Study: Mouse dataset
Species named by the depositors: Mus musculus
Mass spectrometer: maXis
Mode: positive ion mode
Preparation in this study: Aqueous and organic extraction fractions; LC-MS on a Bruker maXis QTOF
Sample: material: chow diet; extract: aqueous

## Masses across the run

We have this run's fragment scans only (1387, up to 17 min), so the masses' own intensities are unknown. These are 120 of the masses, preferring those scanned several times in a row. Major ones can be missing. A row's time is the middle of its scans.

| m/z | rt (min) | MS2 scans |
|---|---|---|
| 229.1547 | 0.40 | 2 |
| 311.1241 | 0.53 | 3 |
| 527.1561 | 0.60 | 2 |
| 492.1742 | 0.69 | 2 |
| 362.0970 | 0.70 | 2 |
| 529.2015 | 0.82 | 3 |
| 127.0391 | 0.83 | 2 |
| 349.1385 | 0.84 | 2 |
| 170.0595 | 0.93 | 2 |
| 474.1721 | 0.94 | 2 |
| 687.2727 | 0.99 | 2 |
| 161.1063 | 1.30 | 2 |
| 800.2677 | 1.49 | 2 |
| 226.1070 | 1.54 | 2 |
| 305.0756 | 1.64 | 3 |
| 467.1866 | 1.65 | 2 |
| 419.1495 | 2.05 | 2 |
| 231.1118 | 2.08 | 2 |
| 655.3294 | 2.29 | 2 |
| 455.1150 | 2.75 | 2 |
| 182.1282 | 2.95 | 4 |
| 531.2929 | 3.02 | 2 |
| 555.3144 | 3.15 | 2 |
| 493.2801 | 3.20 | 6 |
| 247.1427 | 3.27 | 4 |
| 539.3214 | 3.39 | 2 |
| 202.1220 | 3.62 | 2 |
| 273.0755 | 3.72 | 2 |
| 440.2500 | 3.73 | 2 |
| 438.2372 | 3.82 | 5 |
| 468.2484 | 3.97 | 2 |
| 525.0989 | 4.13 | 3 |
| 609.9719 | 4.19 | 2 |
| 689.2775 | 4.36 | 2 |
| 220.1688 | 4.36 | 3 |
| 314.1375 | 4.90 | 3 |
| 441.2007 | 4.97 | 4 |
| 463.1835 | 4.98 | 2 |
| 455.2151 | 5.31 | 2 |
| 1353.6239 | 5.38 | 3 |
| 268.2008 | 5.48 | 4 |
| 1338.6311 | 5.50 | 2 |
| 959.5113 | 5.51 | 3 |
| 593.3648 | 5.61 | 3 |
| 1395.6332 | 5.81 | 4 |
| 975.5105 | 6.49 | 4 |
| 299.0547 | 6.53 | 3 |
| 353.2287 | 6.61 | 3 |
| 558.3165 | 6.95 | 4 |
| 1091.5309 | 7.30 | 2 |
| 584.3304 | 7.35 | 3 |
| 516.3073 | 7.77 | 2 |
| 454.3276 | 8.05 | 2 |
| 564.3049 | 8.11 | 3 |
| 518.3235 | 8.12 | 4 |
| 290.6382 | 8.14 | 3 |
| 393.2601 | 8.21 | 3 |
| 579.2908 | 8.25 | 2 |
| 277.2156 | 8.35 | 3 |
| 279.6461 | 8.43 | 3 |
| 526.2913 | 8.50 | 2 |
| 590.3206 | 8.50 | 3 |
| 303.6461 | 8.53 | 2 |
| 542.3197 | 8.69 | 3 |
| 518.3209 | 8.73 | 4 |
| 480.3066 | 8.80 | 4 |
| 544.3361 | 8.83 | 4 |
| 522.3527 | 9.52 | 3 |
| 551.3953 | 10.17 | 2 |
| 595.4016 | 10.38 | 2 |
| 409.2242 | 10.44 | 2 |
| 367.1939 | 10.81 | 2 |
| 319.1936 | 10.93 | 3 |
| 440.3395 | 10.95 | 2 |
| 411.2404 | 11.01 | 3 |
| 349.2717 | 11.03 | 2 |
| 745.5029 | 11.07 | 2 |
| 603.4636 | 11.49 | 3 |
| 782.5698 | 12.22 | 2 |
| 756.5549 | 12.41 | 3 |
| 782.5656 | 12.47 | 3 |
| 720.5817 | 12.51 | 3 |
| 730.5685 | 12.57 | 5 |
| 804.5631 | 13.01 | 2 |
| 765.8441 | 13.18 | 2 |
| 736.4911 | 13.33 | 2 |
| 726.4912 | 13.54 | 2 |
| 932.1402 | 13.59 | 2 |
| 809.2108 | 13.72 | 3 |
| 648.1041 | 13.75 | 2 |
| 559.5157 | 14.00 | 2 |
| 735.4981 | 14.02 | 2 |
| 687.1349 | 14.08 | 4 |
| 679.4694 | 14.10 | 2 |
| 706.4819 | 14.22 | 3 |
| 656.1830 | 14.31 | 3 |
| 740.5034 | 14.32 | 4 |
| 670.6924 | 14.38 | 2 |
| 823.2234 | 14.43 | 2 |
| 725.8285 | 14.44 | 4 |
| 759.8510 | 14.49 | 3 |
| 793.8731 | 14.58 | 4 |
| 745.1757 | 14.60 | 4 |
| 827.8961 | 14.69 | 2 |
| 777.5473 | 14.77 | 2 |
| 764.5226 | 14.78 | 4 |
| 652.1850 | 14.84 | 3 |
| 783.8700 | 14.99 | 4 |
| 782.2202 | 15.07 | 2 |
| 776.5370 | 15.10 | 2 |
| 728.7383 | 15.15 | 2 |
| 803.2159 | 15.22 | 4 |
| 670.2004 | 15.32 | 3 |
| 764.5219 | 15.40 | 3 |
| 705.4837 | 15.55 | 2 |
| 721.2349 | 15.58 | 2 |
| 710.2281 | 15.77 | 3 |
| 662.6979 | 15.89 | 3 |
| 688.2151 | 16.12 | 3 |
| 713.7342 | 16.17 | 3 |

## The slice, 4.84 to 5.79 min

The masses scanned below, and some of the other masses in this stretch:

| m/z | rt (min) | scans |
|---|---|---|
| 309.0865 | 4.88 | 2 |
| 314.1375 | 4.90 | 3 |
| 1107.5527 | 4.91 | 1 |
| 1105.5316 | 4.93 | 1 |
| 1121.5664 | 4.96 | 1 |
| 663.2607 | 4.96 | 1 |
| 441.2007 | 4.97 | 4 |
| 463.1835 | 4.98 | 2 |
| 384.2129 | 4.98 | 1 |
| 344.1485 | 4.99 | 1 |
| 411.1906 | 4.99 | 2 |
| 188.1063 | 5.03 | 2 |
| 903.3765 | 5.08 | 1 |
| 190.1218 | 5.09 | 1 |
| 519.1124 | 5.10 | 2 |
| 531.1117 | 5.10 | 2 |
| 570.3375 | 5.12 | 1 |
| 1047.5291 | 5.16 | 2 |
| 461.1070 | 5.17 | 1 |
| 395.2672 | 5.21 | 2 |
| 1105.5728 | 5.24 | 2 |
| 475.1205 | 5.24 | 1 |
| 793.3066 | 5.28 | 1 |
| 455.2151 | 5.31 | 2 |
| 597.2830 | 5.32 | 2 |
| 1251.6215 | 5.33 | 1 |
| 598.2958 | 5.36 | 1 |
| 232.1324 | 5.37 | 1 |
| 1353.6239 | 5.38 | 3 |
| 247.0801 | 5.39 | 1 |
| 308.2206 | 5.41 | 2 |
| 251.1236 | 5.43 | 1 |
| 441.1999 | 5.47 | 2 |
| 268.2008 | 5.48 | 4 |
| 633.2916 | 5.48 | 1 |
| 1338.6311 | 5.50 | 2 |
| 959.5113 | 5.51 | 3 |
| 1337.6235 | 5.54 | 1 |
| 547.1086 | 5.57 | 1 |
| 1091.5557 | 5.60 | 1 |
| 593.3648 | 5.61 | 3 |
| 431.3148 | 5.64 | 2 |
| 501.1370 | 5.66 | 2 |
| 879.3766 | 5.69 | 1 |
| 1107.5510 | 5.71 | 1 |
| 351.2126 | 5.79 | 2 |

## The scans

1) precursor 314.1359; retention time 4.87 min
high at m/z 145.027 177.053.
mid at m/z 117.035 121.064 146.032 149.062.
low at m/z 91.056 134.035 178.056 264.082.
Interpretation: Ion formula probably C18H20NO4+. This scan alone may not settle the call. Confidence 0.52.
Peak assignments:
121.064: C8H9O+
145.027: C9H5O2+
177.053: C10H9O3+

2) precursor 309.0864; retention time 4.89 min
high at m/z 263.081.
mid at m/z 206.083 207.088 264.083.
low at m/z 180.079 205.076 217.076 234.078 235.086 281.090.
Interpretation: Ion formula C17H13N2O4+; adduct and structure open. Confidence 1.00.
Peak assignments:
180.079: C13H10N+
205.076: C14H9N2+
206.083: C14H10N2+•
217.076: C15H9N2+ (loss of C2H4O4)
235.086: C15H11N2O+ (loss of C2H2O3)
263.081: C16H11N2O2+ (loss of CH2O2)
281.090: C16H13N2O3+ (loss of CO)

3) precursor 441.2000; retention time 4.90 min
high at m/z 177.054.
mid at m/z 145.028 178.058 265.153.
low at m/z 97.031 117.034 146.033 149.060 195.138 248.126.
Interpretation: Level 3: C24H28N2O6 | [M+H]+ | Diferuloyl putrescine or isomer | c1(C=CC(=O)NCCCCNC(=O)C=Cc2ccc(O)c(OC)c2)ccc(O)c(OC)c1.
Peak assignments:
117.034: C8H5O+
145.028: C9H5O2+
149.060: C9H9O2+
177.054: C10H9O3+
265.153: C14H21N2O3+

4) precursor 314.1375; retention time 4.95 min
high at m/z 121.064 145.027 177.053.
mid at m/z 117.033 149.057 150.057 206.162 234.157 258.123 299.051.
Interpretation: Ion formula C18H20NO4+; adduct and structure open. Much of the strong signal is not assigned to this ion.

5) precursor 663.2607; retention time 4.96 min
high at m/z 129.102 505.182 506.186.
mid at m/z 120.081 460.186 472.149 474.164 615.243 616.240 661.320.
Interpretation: Ion formula probably C30H43N6O7S2+. Confidence 0.70.
Candidates for C30H39N5O7S2 [M+NH4]+, with the chance of each:
DPDPE, CC1(C)SSC(C)(C)C(NC(=O)C(N)Cc2ccc(O)cc2)C(=O)NCC(=O)NC(Cc2ccccc2)C(=O)NC1C(=O)O: 0.46
none of these: 0.54
Peak assignments:
120.081: C8H10N+
129.102: C6H13N2O+
505.182: C25H33N2O5S2+
506.186: C23H32N5O4S2+
615.243: C29H39N6O5S2+ (loss of CH4O2)

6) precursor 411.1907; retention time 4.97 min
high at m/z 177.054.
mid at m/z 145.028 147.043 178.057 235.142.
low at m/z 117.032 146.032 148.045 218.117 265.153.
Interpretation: [M+H]+ of C23H26N2O5, probably COc1cc(C=CC(=O)NCCCCNC(=O)C=Cc2ccc(O)cc2)ccc1O. Confidence 0.72.
Candidates for C23H26N2O5 [M+H]+, with the chance of each:
COc1cc(C=CC(=O)NCCCCNC(=O)C=Cc2ccc(O)cc2)ccc1O: 0.72
Coumaroyl feruloylputrescine, COc1cc(C=CC(=O)N(CCCCN)C(=O)C=Cc2ccc(O)cc2)ccc1O: 0.04
none of these: 0.24
Peak assignments:
117.032: C8H5O+
145.028: C9H5O2+
147.043: C9H7O2+ coumaroyl acylium
177.054: C10H9O3+ feruloyl acylium
218.117: C13H16NO2+ from *CCCCNC(=O)C=Cc1ccc(O)cc1
235.142: C13H19N2O2+ from *NCCCCNC(=O)C=Cc1ccc(O)cc1
265.153: C14H21N2O3+

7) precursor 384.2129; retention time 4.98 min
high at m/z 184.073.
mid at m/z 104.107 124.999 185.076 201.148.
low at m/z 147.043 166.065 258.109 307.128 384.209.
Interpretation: Probably LPC 8:0, C16H34NO7P, as [M+H]+. Confidence 0.74.
Peak assignments:
104.107: C5H14NO+
124.999: C2H6O4P+
147.043: C9H7O2+
166.065: C12H8N+
184.073: C5H15NO4P+
201.148: C11H21O3+
258.109: C8H21NO6P+
307.128: C13H24O6P+
384.209: precursor

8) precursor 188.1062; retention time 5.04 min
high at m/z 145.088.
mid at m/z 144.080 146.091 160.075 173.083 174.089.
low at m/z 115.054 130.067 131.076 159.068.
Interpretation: Ion C12H14NO+, likely [M+H]+ of C12H13NO; structure open. This scan alone may not settle the call. Confidence 0.74.
Peak assignments:
115.054: C9H7+ (loss of C3H7NO)
144.080: C10H10N+ (loss of C2H4O)
145.088: C10H11N+•
160.075: C10H10NO+ (loss of C2H4)
173.083: C11H11NO+•

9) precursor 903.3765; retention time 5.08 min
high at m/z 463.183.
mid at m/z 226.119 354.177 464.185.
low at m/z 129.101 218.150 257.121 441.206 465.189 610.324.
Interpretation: Tentatively Diferuloyl putrescine, COc1cc(C=CC(=O)NCCCCNC(=O)C=Cc2ccc(O)c(OC)c2)ccc1O or a related isomer (C24H28N2O6, [2M+Na]+). This ion alone may not settle the call. Confidence 0.58.
Peak assignments:
129.101: C6H13N2O+
218.150: C9H20N3O3+

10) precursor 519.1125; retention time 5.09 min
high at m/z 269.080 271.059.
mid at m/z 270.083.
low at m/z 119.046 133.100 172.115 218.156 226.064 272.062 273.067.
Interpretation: Ion formula probably C24H23O13+. Confidence 0.87.
Candidates for C24H23O13 [M]+, with the chance of each:
Pelargonidin 3-O-(6-O-malonyl-glucoside), O=C(O)CC(=O)OCC1OC(Oc2cc3c(O)cc(O)cc3[o+]c2-c2ccc(O)cc2)C(O)C(O)C1O: 0.14
none of these: 0.86
Peak assignments:
269.080: C16H13O4+
271.059: C15H11O5+

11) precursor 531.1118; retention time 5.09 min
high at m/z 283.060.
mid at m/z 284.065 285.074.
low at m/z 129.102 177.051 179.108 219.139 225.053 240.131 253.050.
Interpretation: Ion C25H23O13+, likely [M+H]+ of C25H22O13; structure open. Confidence 0.83. Class: Isoflavonoids.
Candidates for C25H22O13 [M+H]+, with the chance of each:
O=C(O)CC(=O)OCC1OC(Oc2ccc3c(=O)c(-c4ccc5c(c4)OCO5)coc3c2)C(O)C(O)C1O: 0.25
O=C(O)CC(=O)OCC1OC(Oc2ccc3c(c2)OC=C2c4cc5c(cc4OC23)OCO5)C(O)C(O)C1O: 0.04
O=C(O)CC(=O)OCC1OC(Oc2ccc(-c3coc4cc5c(cc4c3=O)OCO5)cc2)C(O)C(O)C1O: 0.03
none of these: 0.68
Peak assignments:
283.060: C16H11O5+
285.074: C16H13O5+

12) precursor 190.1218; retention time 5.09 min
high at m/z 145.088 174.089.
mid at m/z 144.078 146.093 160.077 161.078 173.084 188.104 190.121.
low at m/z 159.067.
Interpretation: Ion formula C12H16NO+; adduct and structure open.

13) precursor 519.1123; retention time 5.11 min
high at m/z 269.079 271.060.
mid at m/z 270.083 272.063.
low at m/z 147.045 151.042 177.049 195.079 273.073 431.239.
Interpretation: Ion C24H23O13+, likely [M+H]+ of C24H22O13; structure open. Confidence 0.71.
Peak assignments:
269.079: C16H13O4+
271.060: C15H11O5+

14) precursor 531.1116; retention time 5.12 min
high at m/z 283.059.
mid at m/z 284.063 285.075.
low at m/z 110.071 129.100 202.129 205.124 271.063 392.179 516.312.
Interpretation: Ion C25H23O13+, likely [M+H]+ of C25H22O13; structure open. Confidence 0.77.
Candidates for C25H22O13 [M+H]+, with the chance of each:
O=C(O)CC(=O)OCC1OC(Oc2ccc3c(=O)c(-c4ccc5c(c4)OCO5)coc3c2)C(O)C(O)C1O: 0.22
O=C(O)CC(=O)OCC1OC(Oc2ccc(-c3coc4cc5c(cc4c3=O)OCO5)cc2)C(O)C(O)C1O: 0.05
O=C(O)CC(=O)OCC1OC(Oc2ccc3c(c2)OC=C2c4cc5c(cc4OC23)OCO5)C(O)C(O)C1O: 0.03
none of these: 0.70
Peak assignments:
283.059: C16H11O5+
285.075: C16H13O5+

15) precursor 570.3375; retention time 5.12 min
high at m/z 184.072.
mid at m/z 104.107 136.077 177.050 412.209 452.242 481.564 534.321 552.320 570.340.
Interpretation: Small ions: 104.107 C5H14NO+. No confident formula. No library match.

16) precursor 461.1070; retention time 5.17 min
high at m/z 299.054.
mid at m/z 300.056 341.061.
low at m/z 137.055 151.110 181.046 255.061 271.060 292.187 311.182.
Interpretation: Ion C22H21O11+, likely [M+H]+ of C22H20O11; structure open. This scan alone may not settle the call. Confidence 0.89.
Peak assignments:
271.060: C15H11O5+
299.054: C16H11O6+

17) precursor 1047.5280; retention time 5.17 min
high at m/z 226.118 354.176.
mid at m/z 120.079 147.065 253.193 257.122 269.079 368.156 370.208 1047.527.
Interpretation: No confident formula. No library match.

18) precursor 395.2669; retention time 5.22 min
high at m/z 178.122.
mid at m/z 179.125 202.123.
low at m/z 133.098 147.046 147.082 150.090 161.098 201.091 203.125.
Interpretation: Ion formula probably C25H35N2O2+. This scan alone may not settle the call. Confidence 0.74.
Peak assignments:
150.090: C9H12NO+
178.122: C11H16NO+
201.091: C13H13O2+
202.123: C13H16NO+

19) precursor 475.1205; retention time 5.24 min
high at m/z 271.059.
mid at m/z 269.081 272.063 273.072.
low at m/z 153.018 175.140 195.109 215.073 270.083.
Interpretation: Ion formula C23H23O11+; adduct and structure open. Confidence 0.95.
Peak assignments:
153.018: C7H5O4+
269.081: C16H13O4+
271.059: C15H11O5+

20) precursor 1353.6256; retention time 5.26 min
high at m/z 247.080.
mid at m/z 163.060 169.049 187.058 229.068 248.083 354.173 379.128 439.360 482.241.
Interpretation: Ion C63H101O31+, likely [M+H]+ of C63H100O31; structure open. This scan alone may not settle the call. Confidence 0.84.
Candidates for C63H100O31 [M+H]+, with the chance of each:
CC(=O)OCC1OC(OC2C(O)COC(OC3C(O)C(C)(C)CC4C5=CCC6C7(C)CCC(OC8OC(C(=O)O)C(O)C(O)C8OC8OC(CO)C(O)C(O)C8OC8OC(CO)C(O)C(O)C8O)C(C)(CO)C7CCC6(C)C5(C)CCC43C)C2O)C(O)C(OC(C)=O)C1O (in silico): 0.08
CC(=O)OCC1OC(OC2C(O)COC(OC3C(O)C(C)(C)CC4C5=CCC6C7(C)CCC(OC8OC(C(=O)O)C(O)C(O)C8OC8OC(CO)C(O)C(O)C8OC8OC(CO)C(O)C(O)C8O)C(C)(CO)C7CCC6(C)C5(C)CCC43C)C2O)C(O)C(O)C1OC(C)=O (in silico): 0.05
none of these: 0.87
Peak assignments:
163.060: C6H11O5+
169.049: C8H9O4+
247.080: C10H15O7+
482.241: C32H34O4+•

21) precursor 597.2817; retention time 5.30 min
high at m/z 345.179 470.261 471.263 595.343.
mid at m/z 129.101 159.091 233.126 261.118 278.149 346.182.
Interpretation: Small ions: 159.091 C10H11N2+. No confident formula. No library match.

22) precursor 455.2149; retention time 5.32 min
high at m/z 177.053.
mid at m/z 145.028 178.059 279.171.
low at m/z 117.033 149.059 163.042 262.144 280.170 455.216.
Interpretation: Ion C25H31N2O6+, likely [M+H]+ of C25H30N2O6; structure open. Confidence 0.94. Class: Cinnamic acids and derivatives.
Candidates for C25H30N2O6 [M+H]+, with the chance of each:
COc1cc(C=CC(=O)NCCCCCNC(=O)C=Cc2ccc(O)c(OC)c2)ccc1O (in silico): 0.21
none of these: 0.79
Peak assignments:
145.028: C9H5O2+
149.059: C9H9O2+
177.053: C10H9O3+
279.171: C15H23N2O3+
280.170: C19H22NO+
455.216: precursor

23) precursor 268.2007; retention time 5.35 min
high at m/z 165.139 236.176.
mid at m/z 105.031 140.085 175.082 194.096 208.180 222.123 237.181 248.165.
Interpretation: Mass differences fit C2H4O2 to 208.180. Small ions: 165.139 C10H17N2+. No confident formula. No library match.

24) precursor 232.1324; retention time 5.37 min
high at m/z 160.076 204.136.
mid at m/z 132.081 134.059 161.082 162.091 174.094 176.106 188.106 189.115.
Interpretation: Ion C14H18NO2+, likely [M+H]+ of C14H17NO2; structure open. Confidence 0.89.
Peak assignments:
132.081: C9H10N+
134.059: C8H8NO+ (loss of C6H10O)
160.076: C10H10NO+ (loss of C4H8O)
161.082: C10H11NO+•
162.091: C10H12NO+ (loss of C4H6O)
176.106: C11H14NO+ (loss of C3H4O)
188.106: C12H14NO+ (loss of C2H4O)
189.115: C12H15NO+•

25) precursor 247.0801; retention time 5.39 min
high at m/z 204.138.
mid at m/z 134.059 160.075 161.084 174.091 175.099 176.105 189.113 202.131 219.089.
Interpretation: No confident formula. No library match.

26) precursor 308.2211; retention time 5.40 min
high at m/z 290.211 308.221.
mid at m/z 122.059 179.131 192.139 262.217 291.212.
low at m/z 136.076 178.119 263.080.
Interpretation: Ion C18H30NO3+, likely [M+H]+ of C18H29NO3; structure open. This scan alone may not settle the call. Confidence 0.93.
Candidates for C18H29NO3 [M+H]+, with the chance of each:
1-hydroxy-12-(5-hydroxy-6-methylpyridin-2-yl)dodecan-6-one, Cc1nc(CCCCCCC(=O)CCCCCO)ccc1O: 0.06
CCCCCc1nc(CCCCCCCC(=O)O)ccc1O (in silico): 0.05
none of these: 0.89
Peak assignments:
122.059: C7H8NO+
136.076: C8H10NO+
179.131: C11H17NO+•
262.217: C17H28NO+ (loss of CH2O2)
290.211: C18H28NO2+ (loss of H2O)
308.221: precursor

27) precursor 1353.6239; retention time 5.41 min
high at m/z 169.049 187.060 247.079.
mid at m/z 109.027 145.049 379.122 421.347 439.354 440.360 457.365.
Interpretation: Ion C63H101O31+, likely [M+H]+ of C63H100O31; structure open. Confidence 0.84.
Candidates for C63H100O31 [M+H]+, with the chance of each:
CC(=O)OCC1OC(OC2C(O)COC(OC3C(O)C(C)(C)CC4C5=CCC6C7(C)CCC(OC8OC(C(=O)O)C(O)C(O)C8OC8OC(CO)C(O)C(O)C8OC8OC(CO)C(O)C(O)C8O)C(C)(CO)C7CCC6(C)C5(C)CCC43C)C2O)C(O)C(O)C1OC(C)=O (in silico): 0.07
CC(=O)OCC1OC(OC2C(O)COC(OC3C(O)C(C)(C)CC4C5=CCC6C7(C)CCC(OC8OC(C(=O)O)C(O)C(O)C8OC8OC(CO)C(O)C(O)C8OC8OC(CO)C(O)C(O)C8O)C(C)(CO)C7CCC6(C)C5(C)CCC43C)C2O)C(O)C(OC(C)=O)C1O (in silico): 0.05
none of these: 0.88
Peak assignments:
145.049: C6H9O4+
169.049: C8H9O4+
187.060: C8H11O5+
247.079: C10H15O7+
379.122: C15H23O11+
421.347: C30H45O+
439.354: C30H47O2+
457.365: C30H49O3+

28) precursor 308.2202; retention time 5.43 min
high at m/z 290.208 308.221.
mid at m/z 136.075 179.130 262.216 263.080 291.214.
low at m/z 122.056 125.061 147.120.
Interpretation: Ion formula probably C18H30NO3+.

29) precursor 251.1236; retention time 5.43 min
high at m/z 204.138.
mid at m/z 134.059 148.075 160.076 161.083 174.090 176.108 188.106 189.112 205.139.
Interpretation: No confident formula. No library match.

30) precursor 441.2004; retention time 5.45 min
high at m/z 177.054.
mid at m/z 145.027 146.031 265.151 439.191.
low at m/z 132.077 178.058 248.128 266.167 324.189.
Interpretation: Likely Diferuloyl putrescine, COc1cc(C=CC(=O)NCCCCNC(=O)C=Cc2ccc(O)c(OC)c2)ccc1O or a close isomer (C24H28N2O6, [M+H]+). Confidence 0.74. Class: Cinnamic acids and derivatives.
Candidates for C24H28N2O6 [M+H]+, with the chance of each:
Diferuloyl putrescine, COc1cc(C=CC(=O)NCCCCNC(=O)C=Cc2ccc(O)c(OC)c2)ccc1O: 0.45
COc1ccc(C=CC(=O)NCCCCNC(=O)C=Cc2ccc(OC)c(O)c2)cc1O: 0.13
none of these: 0.42
Peak assignments:
145.027: C9H5O2+
177.054: C10H9O3+
248.128: C14H18NO3+

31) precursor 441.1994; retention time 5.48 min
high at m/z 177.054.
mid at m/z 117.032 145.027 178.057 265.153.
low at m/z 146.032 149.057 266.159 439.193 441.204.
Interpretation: [M+H]+ of C24H28N2O6, probably Diferuloyl putrescine, COc1cc(C=CC(=O)NCCCCNC(=O)C=Cc2ccc(O)c(OC)c2)ccc1O. Confidence 0.80.
Candidates for C24H28N2O6 [M+H]+, with the chance of each:
Diferuloyl putrescine, COc1cc(C=CC(=O)NCCCCNC(=O)C=Cc2ccc(O)c(OC)c2)ccc1O: 0.80
none of these: 0.20
Peak assignments:
177.054: C10H9O3+ feruloyl acylium
265.153: C14H21N2O3+ from *NCCCCNC(=O)C=Cc1ccc(O)c(OC)c1
441.204: precursor

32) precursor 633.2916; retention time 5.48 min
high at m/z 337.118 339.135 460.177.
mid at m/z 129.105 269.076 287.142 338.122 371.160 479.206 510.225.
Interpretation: Ion C34H41N4O8+, likely [M+H]+ of C34H40N4O8; structure open. This scan alone may not settle the call. Confidence 0.74.
Candidates for C34H40N4O8 [M+H]+, with the chance of each:
C=CC1=C(C)C(Cc2[nH]c(C3c4[nH]c(CC5NC(=O)C(C)=C5CCO)c(C)c4C(=O)C3C(=O)OC)c(CCC(=O)O)c2C)NC1=O: 0.47
none of these: 0.53
Peak assignments:
269.076: C11H13N2O6+
287.142: C21H19O+
337.118: C19H17N2O4+
338.122: C16H20NO7+
339.135: C19H19N2O4+
371.160: C20H23N2O5+
479.206: C28H31O7+

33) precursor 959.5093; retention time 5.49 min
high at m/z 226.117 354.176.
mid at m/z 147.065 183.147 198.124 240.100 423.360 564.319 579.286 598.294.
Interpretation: No confident formula. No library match.

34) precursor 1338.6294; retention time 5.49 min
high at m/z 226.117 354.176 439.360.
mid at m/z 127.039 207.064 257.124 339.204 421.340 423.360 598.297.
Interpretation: Small ions: 127.039 C6H7O3+. No confident formula. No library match.

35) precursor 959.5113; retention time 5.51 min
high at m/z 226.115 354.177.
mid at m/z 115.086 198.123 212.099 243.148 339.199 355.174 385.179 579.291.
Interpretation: Small ions: 115.086 C5H11N2O+. No confident formula. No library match.

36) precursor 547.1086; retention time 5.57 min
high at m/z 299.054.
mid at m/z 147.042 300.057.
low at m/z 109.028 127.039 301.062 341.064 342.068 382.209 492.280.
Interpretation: Ion C25H23O14+, likely [M+H]+ of C25H22O14; structure open. Confidence 0.84.
Candidates for C25H22O14 [M+H]+, with the chance of each:
O=C(O)CC(=O)OCC1OC(Oc2ccc(-c3coc4cc5c(c(O)c4c3=O)OCO5)cc2)C(O)C(O)C1O: 0.26
none of these: 0.74
Peak assignments:
109.028: C6H5O2+
127.039: C6H7O3+
299.054: C16H11O6+
341.064: C18H13O7+

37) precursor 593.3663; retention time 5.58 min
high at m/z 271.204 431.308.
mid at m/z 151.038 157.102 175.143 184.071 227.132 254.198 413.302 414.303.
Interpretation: Mass differences fit C6H12O6 to 413.302. No confident formula. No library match.

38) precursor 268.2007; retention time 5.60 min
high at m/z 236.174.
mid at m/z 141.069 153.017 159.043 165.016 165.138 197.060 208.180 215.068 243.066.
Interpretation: Mass differences fit CH4O to 236.174, C2H4O2 to 208.180. Small ions: 165.138 C10H17N2+. No confident formula. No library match.

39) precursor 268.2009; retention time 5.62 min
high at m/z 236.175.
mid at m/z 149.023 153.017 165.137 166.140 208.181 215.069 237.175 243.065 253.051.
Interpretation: Mass differences fit CH4O to 236.175, C2H4O2 to 208.181. Small ions: 165.137 C10H17N2+. No confident formula. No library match.

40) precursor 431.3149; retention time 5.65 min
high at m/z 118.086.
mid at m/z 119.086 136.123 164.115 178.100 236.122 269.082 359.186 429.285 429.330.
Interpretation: Ion formula probably C27H43O4+. This scan alone may not settle the call. Much of the strong signal is not assigned to this ion.

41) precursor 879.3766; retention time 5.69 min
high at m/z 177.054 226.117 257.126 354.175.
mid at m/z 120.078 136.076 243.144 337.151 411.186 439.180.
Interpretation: Small ions: 136.076 C8H10NO+. No confident formula. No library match.

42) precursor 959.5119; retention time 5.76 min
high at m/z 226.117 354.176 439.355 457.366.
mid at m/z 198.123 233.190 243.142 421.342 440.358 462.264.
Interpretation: Ion formula probably C48H79O19+. This scan alone may not settle the call.

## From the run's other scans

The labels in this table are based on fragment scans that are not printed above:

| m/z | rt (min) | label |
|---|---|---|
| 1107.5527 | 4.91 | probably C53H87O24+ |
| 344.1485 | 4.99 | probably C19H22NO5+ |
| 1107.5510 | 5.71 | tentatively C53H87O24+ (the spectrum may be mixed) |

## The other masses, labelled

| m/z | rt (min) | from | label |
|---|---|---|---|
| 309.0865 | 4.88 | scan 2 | C17H13N2O4+ |
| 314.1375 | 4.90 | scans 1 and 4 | tentatively C18H20NO4+ |
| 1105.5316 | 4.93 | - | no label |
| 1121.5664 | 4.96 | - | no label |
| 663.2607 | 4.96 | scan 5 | tentatively C30H43N6O7S2+ |
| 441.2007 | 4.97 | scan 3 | tentatively Diferuloyl putrescine or an isomer, C24H28N2O6 [M+H]+ |
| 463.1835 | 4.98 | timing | probably [M+Na]+ of the molecule that gives 441.2007 (tentatively Diferuloyl putrescine or an isomer) |
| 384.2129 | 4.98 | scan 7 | likely LPC 8:0, C16H34NO7P [M+H]+, often an added standard |
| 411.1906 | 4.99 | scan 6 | likely COc1cc(C=CC(=O)NCCCCNC(=O)C=Cc2ccc(O)cc2)ccc1O, C23H26N2O5 [M+H]+ |
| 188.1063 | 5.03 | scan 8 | probably C12H13NO [M+H]+ |
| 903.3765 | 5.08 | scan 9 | tentatively Diferuloyl putrescine or an isomer, C24H28N2O6 [2M+Na]+ |
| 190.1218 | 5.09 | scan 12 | probably C12H16NO+ |
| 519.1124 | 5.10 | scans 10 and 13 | probably C24H22O13 [M+H]+ |
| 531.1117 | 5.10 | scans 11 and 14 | probably C25H22O13 [M+H]+ |
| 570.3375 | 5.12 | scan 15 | no label |
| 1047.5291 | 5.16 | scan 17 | no label |
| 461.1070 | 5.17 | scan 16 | probably C22H20O11 [M+H]+ |
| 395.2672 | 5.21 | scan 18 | tentatively C25H35N2O2+ |
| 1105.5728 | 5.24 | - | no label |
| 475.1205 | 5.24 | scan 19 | C23H23O11+ |
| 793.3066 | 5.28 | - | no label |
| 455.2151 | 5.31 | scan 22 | probably C25H30N2O6 [M+H]+ |
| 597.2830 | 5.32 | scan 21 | no label |
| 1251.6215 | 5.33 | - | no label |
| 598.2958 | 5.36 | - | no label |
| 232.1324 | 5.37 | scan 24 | probably C14H17NO2 [M+H]+ |
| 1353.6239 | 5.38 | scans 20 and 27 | probably C63H100O31 [M+H]+ |
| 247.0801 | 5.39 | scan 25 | no label |
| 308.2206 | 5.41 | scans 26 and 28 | probably C18H29NO3 [M+H]+ |
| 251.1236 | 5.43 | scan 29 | no label |
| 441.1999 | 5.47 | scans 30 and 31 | likely Diferuloyl putrescine or an isomer, C24H28N2O6 [M+H]+ |
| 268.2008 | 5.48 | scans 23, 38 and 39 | no label |
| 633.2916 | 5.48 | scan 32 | probably C34H40N4O8 [M+H]+ |
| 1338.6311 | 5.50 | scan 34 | no label |
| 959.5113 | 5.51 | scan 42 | tentatively C48H79O19+ |
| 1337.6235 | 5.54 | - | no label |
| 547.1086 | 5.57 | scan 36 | probably C25H22O14 [M+H]+ |
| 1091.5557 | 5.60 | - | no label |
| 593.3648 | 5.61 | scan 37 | no label |
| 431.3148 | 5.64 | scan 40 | tentatively C27H43O4+ (the spectrum may be mixed) |
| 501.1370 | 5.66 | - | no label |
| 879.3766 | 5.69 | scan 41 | no label |
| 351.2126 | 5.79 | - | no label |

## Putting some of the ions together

- At 4.97 min, 2 masses probably come from one molecule, tentatively Diferuloyl putrescine or an isomer (C24H28N2O6): 441.2007 [M+H]+ and 463.1835 [M+Na]+.